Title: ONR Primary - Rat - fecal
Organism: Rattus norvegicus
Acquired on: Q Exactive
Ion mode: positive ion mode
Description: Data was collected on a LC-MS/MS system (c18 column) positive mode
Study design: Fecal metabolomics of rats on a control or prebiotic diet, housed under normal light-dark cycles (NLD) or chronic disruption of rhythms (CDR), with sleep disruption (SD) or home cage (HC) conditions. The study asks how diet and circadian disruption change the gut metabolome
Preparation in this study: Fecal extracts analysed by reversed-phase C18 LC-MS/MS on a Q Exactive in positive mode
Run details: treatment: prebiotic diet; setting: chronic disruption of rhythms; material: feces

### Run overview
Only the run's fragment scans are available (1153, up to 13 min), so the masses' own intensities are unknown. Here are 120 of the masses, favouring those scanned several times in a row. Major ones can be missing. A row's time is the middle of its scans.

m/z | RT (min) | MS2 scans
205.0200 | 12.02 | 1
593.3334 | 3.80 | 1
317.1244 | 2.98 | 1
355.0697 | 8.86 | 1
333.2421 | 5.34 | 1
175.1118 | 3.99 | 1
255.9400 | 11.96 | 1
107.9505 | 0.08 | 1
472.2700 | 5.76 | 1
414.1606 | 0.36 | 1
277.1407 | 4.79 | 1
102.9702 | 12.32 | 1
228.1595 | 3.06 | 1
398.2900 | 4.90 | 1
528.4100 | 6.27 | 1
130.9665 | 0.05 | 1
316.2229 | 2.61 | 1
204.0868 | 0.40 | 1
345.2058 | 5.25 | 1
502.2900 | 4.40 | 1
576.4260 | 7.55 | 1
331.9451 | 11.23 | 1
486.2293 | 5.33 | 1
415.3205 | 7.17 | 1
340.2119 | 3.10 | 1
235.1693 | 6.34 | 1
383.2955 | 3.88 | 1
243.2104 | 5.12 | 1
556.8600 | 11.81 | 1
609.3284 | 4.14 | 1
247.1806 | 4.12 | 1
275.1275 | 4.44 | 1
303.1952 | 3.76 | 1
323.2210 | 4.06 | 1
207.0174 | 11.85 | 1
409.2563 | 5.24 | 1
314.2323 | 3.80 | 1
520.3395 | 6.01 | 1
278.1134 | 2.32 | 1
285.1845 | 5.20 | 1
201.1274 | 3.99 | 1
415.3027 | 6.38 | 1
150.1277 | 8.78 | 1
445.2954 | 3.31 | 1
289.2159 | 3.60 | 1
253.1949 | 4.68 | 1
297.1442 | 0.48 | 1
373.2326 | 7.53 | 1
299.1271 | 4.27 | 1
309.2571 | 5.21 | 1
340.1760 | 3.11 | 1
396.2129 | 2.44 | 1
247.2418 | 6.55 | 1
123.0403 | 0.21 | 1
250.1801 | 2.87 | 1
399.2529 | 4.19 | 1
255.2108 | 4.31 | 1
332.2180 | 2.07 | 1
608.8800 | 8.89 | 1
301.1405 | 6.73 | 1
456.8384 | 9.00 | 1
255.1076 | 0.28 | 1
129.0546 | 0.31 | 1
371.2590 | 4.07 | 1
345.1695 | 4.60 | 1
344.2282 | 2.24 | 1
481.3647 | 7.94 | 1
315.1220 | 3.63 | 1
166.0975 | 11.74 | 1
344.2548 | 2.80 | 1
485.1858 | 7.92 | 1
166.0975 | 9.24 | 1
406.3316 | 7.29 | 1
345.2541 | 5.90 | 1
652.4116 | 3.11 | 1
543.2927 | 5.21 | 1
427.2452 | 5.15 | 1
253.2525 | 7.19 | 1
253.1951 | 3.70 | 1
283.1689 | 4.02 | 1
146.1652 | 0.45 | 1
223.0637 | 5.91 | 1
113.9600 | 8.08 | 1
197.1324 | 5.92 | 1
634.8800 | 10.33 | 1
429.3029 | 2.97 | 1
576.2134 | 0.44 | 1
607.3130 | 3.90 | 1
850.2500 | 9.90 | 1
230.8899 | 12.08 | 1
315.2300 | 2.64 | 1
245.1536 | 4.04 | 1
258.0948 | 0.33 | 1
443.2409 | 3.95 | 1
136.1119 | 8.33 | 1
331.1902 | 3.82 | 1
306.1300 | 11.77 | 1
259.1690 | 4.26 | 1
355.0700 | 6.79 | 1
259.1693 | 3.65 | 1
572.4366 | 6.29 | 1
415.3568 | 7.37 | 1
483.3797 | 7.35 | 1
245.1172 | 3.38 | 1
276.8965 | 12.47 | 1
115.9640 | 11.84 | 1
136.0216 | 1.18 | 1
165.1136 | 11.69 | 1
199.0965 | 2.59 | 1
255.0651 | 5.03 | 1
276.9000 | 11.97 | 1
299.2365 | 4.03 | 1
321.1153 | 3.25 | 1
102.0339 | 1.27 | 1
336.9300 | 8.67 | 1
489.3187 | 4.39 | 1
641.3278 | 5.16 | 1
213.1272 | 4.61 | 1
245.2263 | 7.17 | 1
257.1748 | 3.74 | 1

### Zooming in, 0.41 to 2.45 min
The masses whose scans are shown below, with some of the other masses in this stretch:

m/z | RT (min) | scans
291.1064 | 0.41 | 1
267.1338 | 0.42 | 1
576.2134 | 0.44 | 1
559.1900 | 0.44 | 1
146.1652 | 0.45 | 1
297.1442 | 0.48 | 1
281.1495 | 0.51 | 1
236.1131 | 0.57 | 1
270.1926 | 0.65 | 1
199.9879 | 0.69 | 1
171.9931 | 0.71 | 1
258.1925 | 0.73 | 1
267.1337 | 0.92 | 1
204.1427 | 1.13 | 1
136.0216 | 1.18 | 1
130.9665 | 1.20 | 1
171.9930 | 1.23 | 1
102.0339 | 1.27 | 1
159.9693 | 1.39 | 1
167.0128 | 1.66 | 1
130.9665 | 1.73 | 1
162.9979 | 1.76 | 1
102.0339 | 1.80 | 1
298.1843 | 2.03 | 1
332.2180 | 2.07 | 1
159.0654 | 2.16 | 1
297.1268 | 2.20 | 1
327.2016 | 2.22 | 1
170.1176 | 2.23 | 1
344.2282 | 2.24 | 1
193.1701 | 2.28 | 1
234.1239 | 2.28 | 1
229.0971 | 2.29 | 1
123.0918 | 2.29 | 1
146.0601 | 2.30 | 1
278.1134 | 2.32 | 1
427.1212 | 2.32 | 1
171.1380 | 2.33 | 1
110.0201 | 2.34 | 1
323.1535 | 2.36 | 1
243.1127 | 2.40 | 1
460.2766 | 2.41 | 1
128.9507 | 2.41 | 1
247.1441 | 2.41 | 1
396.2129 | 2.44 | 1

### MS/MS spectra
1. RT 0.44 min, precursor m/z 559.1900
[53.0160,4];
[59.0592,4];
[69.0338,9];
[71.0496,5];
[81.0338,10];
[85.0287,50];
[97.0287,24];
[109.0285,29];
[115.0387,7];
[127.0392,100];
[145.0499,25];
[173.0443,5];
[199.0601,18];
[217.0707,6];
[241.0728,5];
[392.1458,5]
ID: Likely formula C21H34O17 ([M+H]+, ion C21H35O17+). Confidence 0.72.
Annotated peaks:
  217.0707: C9H13O6+
  199.0601: C9H11O5+
  173.0443: C7H9O5+
  145.0499: C6H9O4+
  127.0392: C6H7O3+
  115.0387: C5H7O3+
  109.0285: C6H5O2+
  97.0287: C5H5O2+
  85.0287: C4H5O2+
  81.0338: C5H5O+
  71.0496: C4H7O+
  69.0338: C4H5O+

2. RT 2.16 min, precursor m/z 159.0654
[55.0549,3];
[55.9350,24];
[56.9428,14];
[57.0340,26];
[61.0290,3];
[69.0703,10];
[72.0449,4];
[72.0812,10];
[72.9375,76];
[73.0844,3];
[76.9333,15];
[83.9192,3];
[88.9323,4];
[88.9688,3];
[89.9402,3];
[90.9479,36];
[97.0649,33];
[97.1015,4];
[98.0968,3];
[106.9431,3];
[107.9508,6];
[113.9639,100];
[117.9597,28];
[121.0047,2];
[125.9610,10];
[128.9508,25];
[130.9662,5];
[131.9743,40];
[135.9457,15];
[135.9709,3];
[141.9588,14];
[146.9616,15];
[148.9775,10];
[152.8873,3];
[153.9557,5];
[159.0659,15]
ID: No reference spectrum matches. No formula scored well. Small ions: 97.0649 C6H9O+, 69.0703 C5H9+, 57.0340 C3H5O+.

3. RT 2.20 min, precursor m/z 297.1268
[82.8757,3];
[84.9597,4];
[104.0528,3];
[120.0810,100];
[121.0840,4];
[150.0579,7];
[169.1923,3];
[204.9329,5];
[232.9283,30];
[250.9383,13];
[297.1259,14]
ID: Likely H-Phe-Met-OH, CSCCC(NC(=O)C(N)Cc1ccccc1)C(=O)O or a close isomer (C14H20N2O3S, [M+H]+). Confidence 0.74.
Annotated peaks:
  297.1259: C14H21N2O3S+ precursor
  150.0579: C5H12NO2S+
  120.0810: C8H10N+

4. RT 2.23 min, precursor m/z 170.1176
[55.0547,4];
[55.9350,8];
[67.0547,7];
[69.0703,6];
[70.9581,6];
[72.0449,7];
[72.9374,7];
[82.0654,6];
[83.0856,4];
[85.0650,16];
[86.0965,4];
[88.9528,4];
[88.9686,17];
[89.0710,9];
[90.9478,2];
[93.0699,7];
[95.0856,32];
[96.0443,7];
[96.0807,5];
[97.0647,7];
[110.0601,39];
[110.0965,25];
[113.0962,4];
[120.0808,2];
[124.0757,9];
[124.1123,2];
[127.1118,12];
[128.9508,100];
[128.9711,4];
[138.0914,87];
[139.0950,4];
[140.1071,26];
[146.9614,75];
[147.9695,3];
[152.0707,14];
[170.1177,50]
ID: Likely formula C9H15NO2 ([M+H]+, ion C9H16NO2+). Confidence 0.75.
Annotated peaks:
  170.1177: C9H16NO2+ precursor
  140.1071: C8H14NO+
  138.0914: C8H12NO+
  127.1118: C8H15O+
  124.0757: C7H10NO+
  113.0962: C7H13O+
  110.0965: C7H12N+
  110.0601: C6H8NO+
  97.0647: C6H9O+
  96.0807: C6H10N+
  96.0443: C5H6NO+
  95.0856: C7H11+
  93.0699: C7H9+
  85.0650: C5H9O+
  82.0654: C5H8N+
  72.0449: C3H6NO+
  69.0703: C5H9+
  67.0547: C5H7+

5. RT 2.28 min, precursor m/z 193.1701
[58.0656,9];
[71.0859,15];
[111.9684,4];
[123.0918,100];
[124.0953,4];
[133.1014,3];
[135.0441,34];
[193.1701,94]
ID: Ion formula probably C12H21N2+. Confidence 0.88.
Annotated peaks:
  193.1701: C12H21N2+ precursor
  123.0918: C7H11N2+
  71.0859: C5H11+
  58.0656: C3H8N+

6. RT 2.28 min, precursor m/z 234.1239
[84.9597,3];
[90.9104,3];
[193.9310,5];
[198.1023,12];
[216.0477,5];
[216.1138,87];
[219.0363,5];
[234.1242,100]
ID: Ion formula probably C12H16N3O2+. Confidence 0.62.
Annotated peaks:
  234.1242: C12H16N3O2+ precursor
  216.1138: C12H14N3O+
  198.1023: C12H12N3+

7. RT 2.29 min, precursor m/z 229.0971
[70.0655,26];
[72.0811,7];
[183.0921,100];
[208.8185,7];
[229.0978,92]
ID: Likely formula C13H12N2O2 ([M+H]+, ion C13H13N2O2+). Confidence 0.89.
Annotated peaks:
  229.0978: C13H13N2O2+ precursor
  183.0921: C12H11N2+
  70.0655: C4H8N+

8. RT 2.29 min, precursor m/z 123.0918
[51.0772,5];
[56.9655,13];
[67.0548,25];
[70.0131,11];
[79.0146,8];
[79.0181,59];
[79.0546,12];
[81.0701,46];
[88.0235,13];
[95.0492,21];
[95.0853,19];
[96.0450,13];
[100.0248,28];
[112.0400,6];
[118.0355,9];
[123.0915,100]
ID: Ion formula probably C7H11N2+. A better scan would help confirm this.

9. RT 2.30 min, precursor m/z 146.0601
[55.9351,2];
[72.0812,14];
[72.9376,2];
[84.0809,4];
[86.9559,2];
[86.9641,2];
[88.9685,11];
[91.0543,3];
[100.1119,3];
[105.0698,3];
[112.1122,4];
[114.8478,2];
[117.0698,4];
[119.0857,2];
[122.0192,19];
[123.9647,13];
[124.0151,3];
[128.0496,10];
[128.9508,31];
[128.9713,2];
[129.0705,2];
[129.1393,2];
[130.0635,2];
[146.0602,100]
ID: Ion formula probably C9H8NO+.

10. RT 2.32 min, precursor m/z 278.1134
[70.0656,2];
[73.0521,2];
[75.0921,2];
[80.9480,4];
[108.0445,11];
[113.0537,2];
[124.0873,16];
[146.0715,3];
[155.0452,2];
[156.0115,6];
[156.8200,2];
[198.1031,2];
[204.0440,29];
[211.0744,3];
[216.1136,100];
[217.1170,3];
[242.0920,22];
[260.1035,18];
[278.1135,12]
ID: Ion formula C13H16N3O4+; adduct and structure open. A better scan would help confirm this. Confidence 0.97.
Annotated peaks:
  278.1135: C13H16N3O4+ precursor
  260.1035: C13H14N3O3+
  242.0920: C13H12N3O2+
  216.1136: C12H14N3O+
  124.0873: C6H10N3+
  108.0445: C6H6NO+

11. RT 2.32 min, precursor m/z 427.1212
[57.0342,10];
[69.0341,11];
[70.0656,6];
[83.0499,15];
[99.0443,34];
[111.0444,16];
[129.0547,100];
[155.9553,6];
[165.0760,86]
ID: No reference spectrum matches. No formula scored well. Small ions: 129.0547 C6H9O3+, 111.0444 C6H7O2+, 99.0443 C5H7O2+, 83.0499 C5H7O+, 70.0656 C4H8N+, 69.0341 C4H5O+, 57.0342 C3H5O+.

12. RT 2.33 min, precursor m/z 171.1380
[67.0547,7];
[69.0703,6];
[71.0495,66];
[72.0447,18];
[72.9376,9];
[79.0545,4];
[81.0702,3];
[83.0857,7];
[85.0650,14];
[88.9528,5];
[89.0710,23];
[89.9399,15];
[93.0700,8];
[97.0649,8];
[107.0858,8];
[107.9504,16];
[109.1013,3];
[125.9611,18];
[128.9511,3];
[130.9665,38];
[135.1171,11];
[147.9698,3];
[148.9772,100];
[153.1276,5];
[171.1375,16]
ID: Ion formula C10H19O2+; adduct and structure open. Some main peaks are unassigned, so the spectrum may be mixed.

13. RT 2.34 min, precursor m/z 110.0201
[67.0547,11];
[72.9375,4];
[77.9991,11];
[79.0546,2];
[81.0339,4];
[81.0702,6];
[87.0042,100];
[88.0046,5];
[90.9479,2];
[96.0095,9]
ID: Likely inorganic or metal-containing ion. A better scan would help confirm this. Confidence 0.90.

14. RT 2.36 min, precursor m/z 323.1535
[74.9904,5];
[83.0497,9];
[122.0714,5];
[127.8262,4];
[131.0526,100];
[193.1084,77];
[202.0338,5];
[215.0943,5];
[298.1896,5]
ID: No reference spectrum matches. Ranked ion formulas (unconfirmed): C15H23N4O2S+, score 0.50. If right, neutral C15H22N4O2S, [M+H]+. Assuming C15H23N4O2S+: fragments: 193.1084 C9H13N4O+, 131.0526 C6H11OS+, 122.0714 C6H8N3+, 83.0497 C5H7O+, 74.9904 C2H3OS+.

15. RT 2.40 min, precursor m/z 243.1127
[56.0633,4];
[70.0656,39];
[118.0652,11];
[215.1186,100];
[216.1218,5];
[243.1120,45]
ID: Likely formula C14H14N2O2 ([M+H]+, ion C14H15N2O2+). Confidence 0.88.
Annotated peaks:
  243.1120: C14H15N2O2+ precursor
  215.1186: C13H15N2O+
  118.0652: C8H8N+
  70.0656: C4H8N+
Structure candidates, most likely first:
  22% O=C1C2Cc3ccccc3N2C(=O)C2CCCN12 as [M+H]+
  10% O=C1NC(=Cc2ccccc2)C(=O)N2CCCC12 as [M+H]+
  8% cyclo(tyrosyl-prolyl), O=C1NC(Cc2ccc(O)cc2)C(=O)N2CCCC12 as [M+H-H2O]+
  60% something else

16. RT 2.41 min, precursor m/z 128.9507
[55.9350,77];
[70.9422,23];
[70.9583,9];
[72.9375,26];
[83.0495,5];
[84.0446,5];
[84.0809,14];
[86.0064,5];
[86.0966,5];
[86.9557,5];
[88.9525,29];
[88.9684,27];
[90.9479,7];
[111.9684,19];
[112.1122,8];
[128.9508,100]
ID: Likely inorganic or metal-containing ion. Confidence 0.80.

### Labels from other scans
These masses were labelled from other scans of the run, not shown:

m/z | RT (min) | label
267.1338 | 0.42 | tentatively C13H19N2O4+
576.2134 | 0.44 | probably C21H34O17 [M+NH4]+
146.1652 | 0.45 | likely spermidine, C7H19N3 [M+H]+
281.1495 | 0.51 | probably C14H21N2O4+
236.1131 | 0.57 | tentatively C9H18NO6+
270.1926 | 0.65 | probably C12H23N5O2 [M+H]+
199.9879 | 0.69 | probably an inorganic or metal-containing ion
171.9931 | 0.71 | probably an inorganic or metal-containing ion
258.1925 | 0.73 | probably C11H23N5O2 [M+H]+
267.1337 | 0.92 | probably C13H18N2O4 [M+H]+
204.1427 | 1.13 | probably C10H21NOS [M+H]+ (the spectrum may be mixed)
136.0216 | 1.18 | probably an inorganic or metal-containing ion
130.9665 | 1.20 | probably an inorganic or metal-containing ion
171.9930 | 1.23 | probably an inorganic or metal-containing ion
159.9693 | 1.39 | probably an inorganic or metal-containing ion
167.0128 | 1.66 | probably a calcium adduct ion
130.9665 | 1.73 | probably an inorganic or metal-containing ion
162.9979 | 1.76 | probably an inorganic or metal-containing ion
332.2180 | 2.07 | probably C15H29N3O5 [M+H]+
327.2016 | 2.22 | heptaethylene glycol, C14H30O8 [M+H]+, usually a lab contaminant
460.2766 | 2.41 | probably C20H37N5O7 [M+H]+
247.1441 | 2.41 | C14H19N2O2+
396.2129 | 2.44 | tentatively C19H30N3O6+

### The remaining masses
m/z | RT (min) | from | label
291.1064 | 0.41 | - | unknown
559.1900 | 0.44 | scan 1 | probably C21H34O17 [M+H]+
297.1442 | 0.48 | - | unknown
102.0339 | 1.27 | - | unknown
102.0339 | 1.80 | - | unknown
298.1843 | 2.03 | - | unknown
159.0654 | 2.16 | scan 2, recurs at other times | unknown (perhaps background, or a peak's tail)
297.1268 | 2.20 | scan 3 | likely H-Phe-Met-OH or an isomer, C14H20N2O3S [M+H]+
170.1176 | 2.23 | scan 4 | probably C9H15NO2 [M+H]+
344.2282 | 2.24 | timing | probably [M+NH4]+ of the molecule that gives 327.2016 (heptaethylene glycol), usually a lab contaminant
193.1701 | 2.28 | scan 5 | tentatively C12H21N2+
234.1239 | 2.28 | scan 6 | tentatively C12H16N3O2+
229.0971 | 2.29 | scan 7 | probably C13H12N2O2 [M+H]+
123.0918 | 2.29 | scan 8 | tentatively C7H11N2+
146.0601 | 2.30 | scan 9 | tentatively C9H8NO+
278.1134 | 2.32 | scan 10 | probably C13H16N3O4+
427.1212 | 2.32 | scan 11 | unknown
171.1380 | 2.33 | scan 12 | probably C10H19O2+ (the spectrum may be mixed)
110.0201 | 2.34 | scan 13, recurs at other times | probably an inorganic or metal-containing ion (perhaps background, or a peak's tail)
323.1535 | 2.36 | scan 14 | unknown
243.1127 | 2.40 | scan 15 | probably C14H14N2O2 [M+H]+
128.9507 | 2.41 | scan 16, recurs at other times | probably an inorganic or metal-containing ion (perhaps background, or a peak's tail)

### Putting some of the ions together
- At 2.22 min, 2 masses probably come from one molecule, heptaethylene glycol (C14H30O8), usually a lab contaminant: 327.2016 [M+H]+ and 344.2282 [M+NH4]+.